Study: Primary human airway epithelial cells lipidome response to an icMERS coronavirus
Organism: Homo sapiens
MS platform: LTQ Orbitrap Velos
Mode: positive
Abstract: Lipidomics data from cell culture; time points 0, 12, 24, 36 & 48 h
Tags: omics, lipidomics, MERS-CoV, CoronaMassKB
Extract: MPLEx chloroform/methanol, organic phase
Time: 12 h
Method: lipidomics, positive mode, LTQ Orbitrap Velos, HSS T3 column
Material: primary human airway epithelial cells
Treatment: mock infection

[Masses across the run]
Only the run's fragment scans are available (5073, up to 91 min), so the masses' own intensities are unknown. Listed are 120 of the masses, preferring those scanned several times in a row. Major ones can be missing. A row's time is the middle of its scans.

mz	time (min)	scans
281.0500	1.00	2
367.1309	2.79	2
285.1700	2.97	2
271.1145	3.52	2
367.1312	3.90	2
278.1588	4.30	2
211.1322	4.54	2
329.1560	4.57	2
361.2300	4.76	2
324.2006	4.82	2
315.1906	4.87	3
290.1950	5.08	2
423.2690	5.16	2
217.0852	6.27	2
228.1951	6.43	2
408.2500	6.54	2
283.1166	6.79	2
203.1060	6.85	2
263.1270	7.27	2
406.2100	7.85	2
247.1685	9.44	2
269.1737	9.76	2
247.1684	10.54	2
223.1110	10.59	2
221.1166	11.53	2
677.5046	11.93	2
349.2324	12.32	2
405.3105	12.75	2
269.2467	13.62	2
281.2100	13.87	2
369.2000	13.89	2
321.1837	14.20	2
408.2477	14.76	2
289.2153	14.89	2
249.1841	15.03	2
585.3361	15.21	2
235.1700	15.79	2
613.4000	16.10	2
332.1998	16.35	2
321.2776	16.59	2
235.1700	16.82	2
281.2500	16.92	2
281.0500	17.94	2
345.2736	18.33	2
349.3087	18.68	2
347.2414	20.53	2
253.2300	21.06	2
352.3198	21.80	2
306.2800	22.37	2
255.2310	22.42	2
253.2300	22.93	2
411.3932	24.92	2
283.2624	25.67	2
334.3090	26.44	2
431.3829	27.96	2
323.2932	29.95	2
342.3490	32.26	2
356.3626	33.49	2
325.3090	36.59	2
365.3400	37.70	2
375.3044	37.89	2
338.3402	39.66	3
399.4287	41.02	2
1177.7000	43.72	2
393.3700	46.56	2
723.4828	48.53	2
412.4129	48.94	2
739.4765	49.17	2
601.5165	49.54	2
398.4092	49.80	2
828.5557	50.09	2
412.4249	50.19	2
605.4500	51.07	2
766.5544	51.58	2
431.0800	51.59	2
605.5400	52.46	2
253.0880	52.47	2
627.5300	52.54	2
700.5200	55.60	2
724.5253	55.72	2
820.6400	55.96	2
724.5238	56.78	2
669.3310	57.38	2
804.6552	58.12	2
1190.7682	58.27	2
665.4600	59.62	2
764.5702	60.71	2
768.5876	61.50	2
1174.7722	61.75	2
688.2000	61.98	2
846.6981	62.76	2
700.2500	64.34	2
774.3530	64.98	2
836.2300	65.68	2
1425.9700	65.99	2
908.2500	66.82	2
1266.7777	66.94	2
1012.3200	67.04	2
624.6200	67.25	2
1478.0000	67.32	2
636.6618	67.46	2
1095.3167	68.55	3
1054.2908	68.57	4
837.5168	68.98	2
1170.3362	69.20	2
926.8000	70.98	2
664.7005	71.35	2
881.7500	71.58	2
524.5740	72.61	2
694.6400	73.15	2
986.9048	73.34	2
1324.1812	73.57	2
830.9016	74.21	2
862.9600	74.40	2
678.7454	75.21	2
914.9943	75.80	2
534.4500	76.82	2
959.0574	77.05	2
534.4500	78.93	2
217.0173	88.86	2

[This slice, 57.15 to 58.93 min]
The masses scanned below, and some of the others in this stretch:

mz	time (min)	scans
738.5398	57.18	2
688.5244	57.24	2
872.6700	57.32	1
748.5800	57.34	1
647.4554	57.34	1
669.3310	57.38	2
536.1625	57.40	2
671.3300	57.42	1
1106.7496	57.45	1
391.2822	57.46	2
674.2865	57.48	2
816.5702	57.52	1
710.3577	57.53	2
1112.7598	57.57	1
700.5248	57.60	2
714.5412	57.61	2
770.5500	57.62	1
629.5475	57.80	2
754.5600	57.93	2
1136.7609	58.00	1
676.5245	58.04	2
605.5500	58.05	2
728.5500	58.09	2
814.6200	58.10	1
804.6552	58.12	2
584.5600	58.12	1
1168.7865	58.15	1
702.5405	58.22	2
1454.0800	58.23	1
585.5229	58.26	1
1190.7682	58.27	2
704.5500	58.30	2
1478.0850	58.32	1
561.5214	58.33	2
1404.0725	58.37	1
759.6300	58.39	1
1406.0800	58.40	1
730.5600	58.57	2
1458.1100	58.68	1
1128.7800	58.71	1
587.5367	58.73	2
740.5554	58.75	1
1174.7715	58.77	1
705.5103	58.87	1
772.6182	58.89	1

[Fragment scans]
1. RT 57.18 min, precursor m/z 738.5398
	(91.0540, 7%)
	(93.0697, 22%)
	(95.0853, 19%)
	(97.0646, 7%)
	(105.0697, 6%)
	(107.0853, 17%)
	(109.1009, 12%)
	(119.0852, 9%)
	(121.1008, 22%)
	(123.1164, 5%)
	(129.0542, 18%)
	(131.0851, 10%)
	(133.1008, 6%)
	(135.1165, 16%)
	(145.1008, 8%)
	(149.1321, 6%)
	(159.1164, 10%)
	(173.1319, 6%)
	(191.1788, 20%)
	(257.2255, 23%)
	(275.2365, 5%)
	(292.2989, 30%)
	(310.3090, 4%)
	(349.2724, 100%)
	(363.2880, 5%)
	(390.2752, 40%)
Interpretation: Ion C42H77NO7P+, likely [M+H]+ of C42H76NO7P; structure open. (p = 0.98). Class: Glycerophospholipids.
Fragment ions: 390.2752 C20H41NO4P+ | 363.2880 C23H39O3+ | 349.2724 C22H37O3+ | 310.3090 C20H40NO+ | 292.2989 C20H38N+ | 275.2365 C19H31O+ | 257.2255 C19H29+ | 191.1788 C14H23+ | 173.1319 C13H17+ | 159.1164 C12H15+ | 149.1321 C11H17+ | 145.1008 C11H13+ | 135.1165 C10H15+ | 133.1008 C10H13+ | 131.0851 C10H11+ | 129.0542 C6H9O3+ | 123.1164 C9H15+ | 121.1008 C9H13+ | 119.0852 C9H11+ | 109.1009 C8H13+ | 107.0853 C8H11+ | 105.0697 C8H9+ | 97.0646 C6H9O+ | 95.0853 C7H11+ | 93.0697 C7H9+ | 91.0540 C7H7+

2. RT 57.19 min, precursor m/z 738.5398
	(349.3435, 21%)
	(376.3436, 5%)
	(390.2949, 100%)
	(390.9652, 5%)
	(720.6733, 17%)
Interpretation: Composition C42H77NO7P+; not identified further. This scan alone may not settle the call.

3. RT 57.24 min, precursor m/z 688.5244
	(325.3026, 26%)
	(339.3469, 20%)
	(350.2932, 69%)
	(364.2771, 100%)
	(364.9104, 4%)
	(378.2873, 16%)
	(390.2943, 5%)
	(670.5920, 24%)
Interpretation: Ion C38H75NO7P+, likely [M+H]+ of C38H74NO7P; structure open. (p = 0.93) Class: Glycerophospholipids. This scan alone may not settle the call.

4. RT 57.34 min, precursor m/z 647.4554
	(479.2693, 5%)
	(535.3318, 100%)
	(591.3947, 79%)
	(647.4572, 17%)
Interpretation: Likely Irgafos 168, CC(C)(C)c1ccc(OP(Oc2ccc(C(C)(C)C)cc2C(C)(C)C)Oc2ccc(C(C)(C)C)cc2C(C)(C)C)c(C(C)(C)C)c1 (C42H63O3P, [M+H]+). (p = 0.83). Class: Benzene and substituted derivatives.
Fragment ions: 647.4572 C42H64O3P+ precursor | 591.3947 C38H56O3P+ loss of C4H8 | 535.3318 C34H48O3P+ | 479.2693 C30H40O3P+
Candidates for C42H63O3P [M+H]+, with the chance of each: Irgafos 168, CC(C)(C)c1ccc(OP(Oc2ccc(C(C)(C)C)cc2C(C)(C)C)Oc2ccc(C(C)(C)C)cc2C(C)(C)C)c(C(C)(C)C)c1: 0.83 | not listed: 0.17

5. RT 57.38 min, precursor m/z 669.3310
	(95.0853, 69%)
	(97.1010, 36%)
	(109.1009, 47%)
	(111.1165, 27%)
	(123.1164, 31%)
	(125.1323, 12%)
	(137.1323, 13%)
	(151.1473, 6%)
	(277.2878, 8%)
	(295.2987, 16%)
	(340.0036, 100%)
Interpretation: Small ions: 151.1473 C11H19+, 137.1323 C10H17+, 125.1323 C9H17+, 123.1164 C9H15+, 111.1165 C8H15+, 109.1009 C8H13+, 97.1010 C7H13+, 95.0853 C7H11+.

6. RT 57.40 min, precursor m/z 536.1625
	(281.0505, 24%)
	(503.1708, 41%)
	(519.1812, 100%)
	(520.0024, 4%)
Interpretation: Reads as siloxane background ion. This scan alone may not settle the call. (p = 0.93)

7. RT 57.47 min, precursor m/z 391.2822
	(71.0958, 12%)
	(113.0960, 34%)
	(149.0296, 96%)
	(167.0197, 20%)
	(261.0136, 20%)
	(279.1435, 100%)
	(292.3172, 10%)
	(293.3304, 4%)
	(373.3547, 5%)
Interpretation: Best ion formula, uncertain: C24H39O4+. Much of the strong signal is not assigned to this ion.

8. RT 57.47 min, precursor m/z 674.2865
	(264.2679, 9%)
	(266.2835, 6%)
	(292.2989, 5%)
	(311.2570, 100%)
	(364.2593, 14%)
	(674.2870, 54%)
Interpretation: Candidate ion formulas, none certain: C27H48NO18+, score 0.17.

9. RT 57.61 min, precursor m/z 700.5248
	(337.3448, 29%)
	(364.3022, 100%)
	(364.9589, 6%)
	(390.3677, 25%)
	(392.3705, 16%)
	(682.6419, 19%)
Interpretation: Best ion formula, uncertain: C39H75NO7P+.

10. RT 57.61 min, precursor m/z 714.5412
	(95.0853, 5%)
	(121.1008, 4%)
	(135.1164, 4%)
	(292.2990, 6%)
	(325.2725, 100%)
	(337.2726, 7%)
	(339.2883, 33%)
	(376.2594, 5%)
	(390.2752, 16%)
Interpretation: Ion C40H77NO7P+, likely [M+H]+ of C40H76NO7P; structure open. (p = 0.99). Class: Glycerophospholipids.
Fragment ions: 390.2752 C20H41NO4P+ | 376.2594 C19H39NO4P+ | 339.2883 C21H39O3+ | 337.2726 C21H37O3+ | 325.2725 C20H37O3+ | 292.2990 C20H38N+ | 135.1164 C10H15+ | 121.1008 C9H13+ | 95.0853 C7H11+

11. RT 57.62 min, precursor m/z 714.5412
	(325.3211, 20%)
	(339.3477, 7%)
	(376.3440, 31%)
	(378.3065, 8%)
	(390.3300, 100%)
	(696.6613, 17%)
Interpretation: Composition C40H77NO7P+; not identified further. This scan alone may not settle the call.

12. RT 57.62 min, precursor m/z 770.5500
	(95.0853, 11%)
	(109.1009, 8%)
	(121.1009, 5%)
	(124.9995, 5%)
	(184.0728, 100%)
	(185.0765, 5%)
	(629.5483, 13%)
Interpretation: Small ions: 109.1009 C8H13+, 95.0853 C7H11+.

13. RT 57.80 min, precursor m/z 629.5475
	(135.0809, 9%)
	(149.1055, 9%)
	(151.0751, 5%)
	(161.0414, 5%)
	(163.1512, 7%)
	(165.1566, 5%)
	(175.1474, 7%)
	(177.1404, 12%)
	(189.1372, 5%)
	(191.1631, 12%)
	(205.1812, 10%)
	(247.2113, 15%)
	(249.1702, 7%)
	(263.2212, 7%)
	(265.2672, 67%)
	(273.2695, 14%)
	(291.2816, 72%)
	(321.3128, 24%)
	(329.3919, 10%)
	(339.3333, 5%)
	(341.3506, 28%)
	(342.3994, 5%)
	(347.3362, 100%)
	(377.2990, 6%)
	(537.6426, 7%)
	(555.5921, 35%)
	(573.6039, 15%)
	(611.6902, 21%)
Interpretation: Best ion formula, uncertain: C41H73O4+. Much of the strong signal is not assigned to this ion.

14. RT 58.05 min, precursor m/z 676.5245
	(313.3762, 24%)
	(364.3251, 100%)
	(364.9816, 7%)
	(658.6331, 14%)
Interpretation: Best ion formula, uncertain: C37H75NO7P+. (p = 0.83)

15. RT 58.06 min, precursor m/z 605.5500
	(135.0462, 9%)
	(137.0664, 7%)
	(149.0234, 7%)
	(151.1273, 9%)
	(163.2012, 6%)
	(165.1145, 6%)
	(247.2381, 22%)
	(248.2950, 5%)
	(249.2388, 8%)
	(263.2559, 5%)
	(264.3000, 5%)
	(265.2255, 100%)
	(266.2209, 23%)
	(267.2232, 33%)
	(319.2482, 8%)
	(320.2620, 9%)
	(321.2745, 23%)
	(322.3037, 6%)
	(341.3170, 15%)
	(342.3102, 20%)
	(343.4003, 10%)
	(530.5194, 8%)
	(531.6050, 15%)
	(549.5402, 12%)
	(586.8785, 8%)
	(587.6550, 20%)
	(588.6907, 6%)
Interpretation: Composition C39H73O4+; not identified further. This scan alone may not settle the call.

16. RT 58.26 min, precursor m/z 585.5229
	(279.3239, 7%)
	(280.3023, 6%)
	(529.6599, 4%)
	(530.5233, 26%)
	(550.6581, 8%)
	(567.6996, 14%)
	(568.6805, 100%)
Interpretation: Reads as inorganic or metal-containing ion. (p = 0.65)

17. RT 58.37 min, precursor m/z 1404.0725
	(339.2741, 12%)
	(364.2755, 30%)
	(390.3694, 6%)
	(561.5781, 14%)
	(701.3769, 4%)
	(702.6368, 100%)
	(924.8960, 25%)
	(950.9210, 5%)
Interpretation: Composition C78H153N2O14P2+; not identified further. Another ion of the same compound would help confirm this. Much of the strong signal is not assigned to this ion.

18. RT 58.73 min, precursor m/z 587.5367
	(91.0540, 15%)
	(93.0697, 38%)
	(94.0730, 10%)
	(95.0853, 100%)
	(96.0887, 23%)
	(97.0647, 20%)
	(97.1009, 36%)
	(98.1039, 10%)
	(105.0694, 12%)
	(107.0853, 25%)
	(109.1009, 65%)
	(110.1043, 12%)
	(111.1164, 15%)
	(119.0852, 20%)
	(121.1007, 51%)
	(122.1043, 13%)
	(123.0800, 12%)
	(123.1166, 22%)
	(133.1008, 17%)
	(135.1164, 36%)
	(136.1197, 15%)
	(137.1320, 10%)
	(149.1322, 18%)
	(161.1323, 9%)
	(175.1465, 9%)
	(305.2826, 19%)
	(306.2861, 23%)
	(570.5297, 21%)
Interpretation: Best ion formula, uncertain: C39H71O3+. (p = 0.71).
Fragment ions: 305.2826 C21H37O+ | 161.1323 C12H17+ | 149.1322 C11H17+ | 137.1320 C10H17+ | 135.1164 C10H15+ | 133.1008 C10H13+ | 123.1166 C9H15+ | 123.0800 C8H11O+ | 121.1007 C9H13+ | 119.0852 C9H11+ | 111.1164 C8H15+ | 109.1009 C8H13+ | 107.0853 C8H11+ | 105.0694 C8H9+ | 97.1009 C7H13+ | 97.0647 C6H9O+ | 95.0853 C7H11+ | 93.0697 C7H9+ | 91.0540 C7H7+

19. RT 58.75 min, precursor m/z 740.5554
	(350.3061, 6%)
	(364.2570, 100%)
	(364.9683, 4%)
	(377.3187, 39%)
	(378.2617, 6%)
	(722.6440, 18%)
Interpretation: Composition C42H79NO7P+; not identified further. This scan alone may not settle the call. Much of the strong signal is not assigned to this ion.

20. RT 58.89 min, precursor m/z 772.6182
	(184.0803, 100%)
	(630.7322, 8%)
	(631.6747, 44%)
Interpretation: Best ion formula, uncertain: C44H87NO7P+.

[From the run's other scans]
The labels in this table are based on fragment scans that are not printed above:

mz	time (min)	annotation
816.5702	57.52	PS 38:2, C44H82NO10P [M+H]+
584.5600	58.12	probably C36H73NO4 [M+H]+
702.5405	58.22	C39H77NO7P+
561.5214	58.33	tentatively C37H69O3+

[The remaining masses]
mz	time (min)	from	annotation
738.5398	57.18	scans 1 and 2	probably C42H76NO7P [M+H]+
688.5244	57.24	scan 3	probably C38H74NO7P [M+H]+
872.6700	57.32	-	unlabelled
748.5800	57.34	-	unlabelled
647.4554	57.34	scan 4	likely Irgafos 168, C42H63O3P [M+H]+, usually a lab contaminant
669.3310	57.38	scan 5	unlabelled
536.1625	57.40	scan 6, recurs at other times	probably a siloxane background ion (perhaps background, or a peak's tail)
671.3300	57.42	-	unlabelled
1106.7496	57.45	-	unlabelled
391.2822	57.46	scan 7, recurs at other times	tentatively C24H39O4+ (the spectrum may be mixed) (perhaps background, or a peak's tail)
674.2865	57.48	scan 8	unlabelled
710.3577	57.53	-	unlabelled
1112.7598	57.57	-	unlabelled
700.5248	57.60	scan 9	tentatively C39H75NO7P+
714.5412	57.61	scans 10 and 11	probably C40H76NO7P [M+H]+
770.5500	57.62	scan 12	unlabelled
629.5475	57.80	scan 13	tentatively C41H73O4+ (the spectrum may be mixed)
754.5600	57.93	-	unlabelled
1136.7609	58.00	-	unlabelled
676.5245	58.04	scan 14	tentatively C37H75NO7P+
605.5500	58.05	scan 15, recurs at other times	probably C39H73O4+ (perhaps background, or a peak's tail)
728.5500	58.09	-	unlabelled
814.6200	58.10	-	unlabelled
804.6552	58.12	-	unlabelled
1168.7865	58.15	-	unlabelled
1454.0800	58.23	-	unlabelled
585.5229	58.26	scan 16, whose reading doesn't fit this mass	unlabelled
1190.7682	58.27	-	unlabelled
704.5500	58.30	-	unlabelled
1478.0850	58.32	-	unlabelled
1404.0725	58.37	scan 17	probably C78H153N2O14P2+ (the spectrum may be mixed)
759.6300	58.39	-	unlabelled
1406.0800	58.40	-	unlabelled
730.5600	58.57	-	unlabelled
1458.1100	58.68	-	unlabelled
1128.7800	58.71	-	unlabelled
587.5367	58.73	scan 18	tentatively C39H71O3+
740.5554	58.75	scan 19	probably C42H79NO7P+ (the spectrum may be mixed)
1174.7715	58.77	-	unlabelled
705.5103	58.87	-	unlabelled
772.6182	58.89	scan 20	tentatively C44H87NO7P+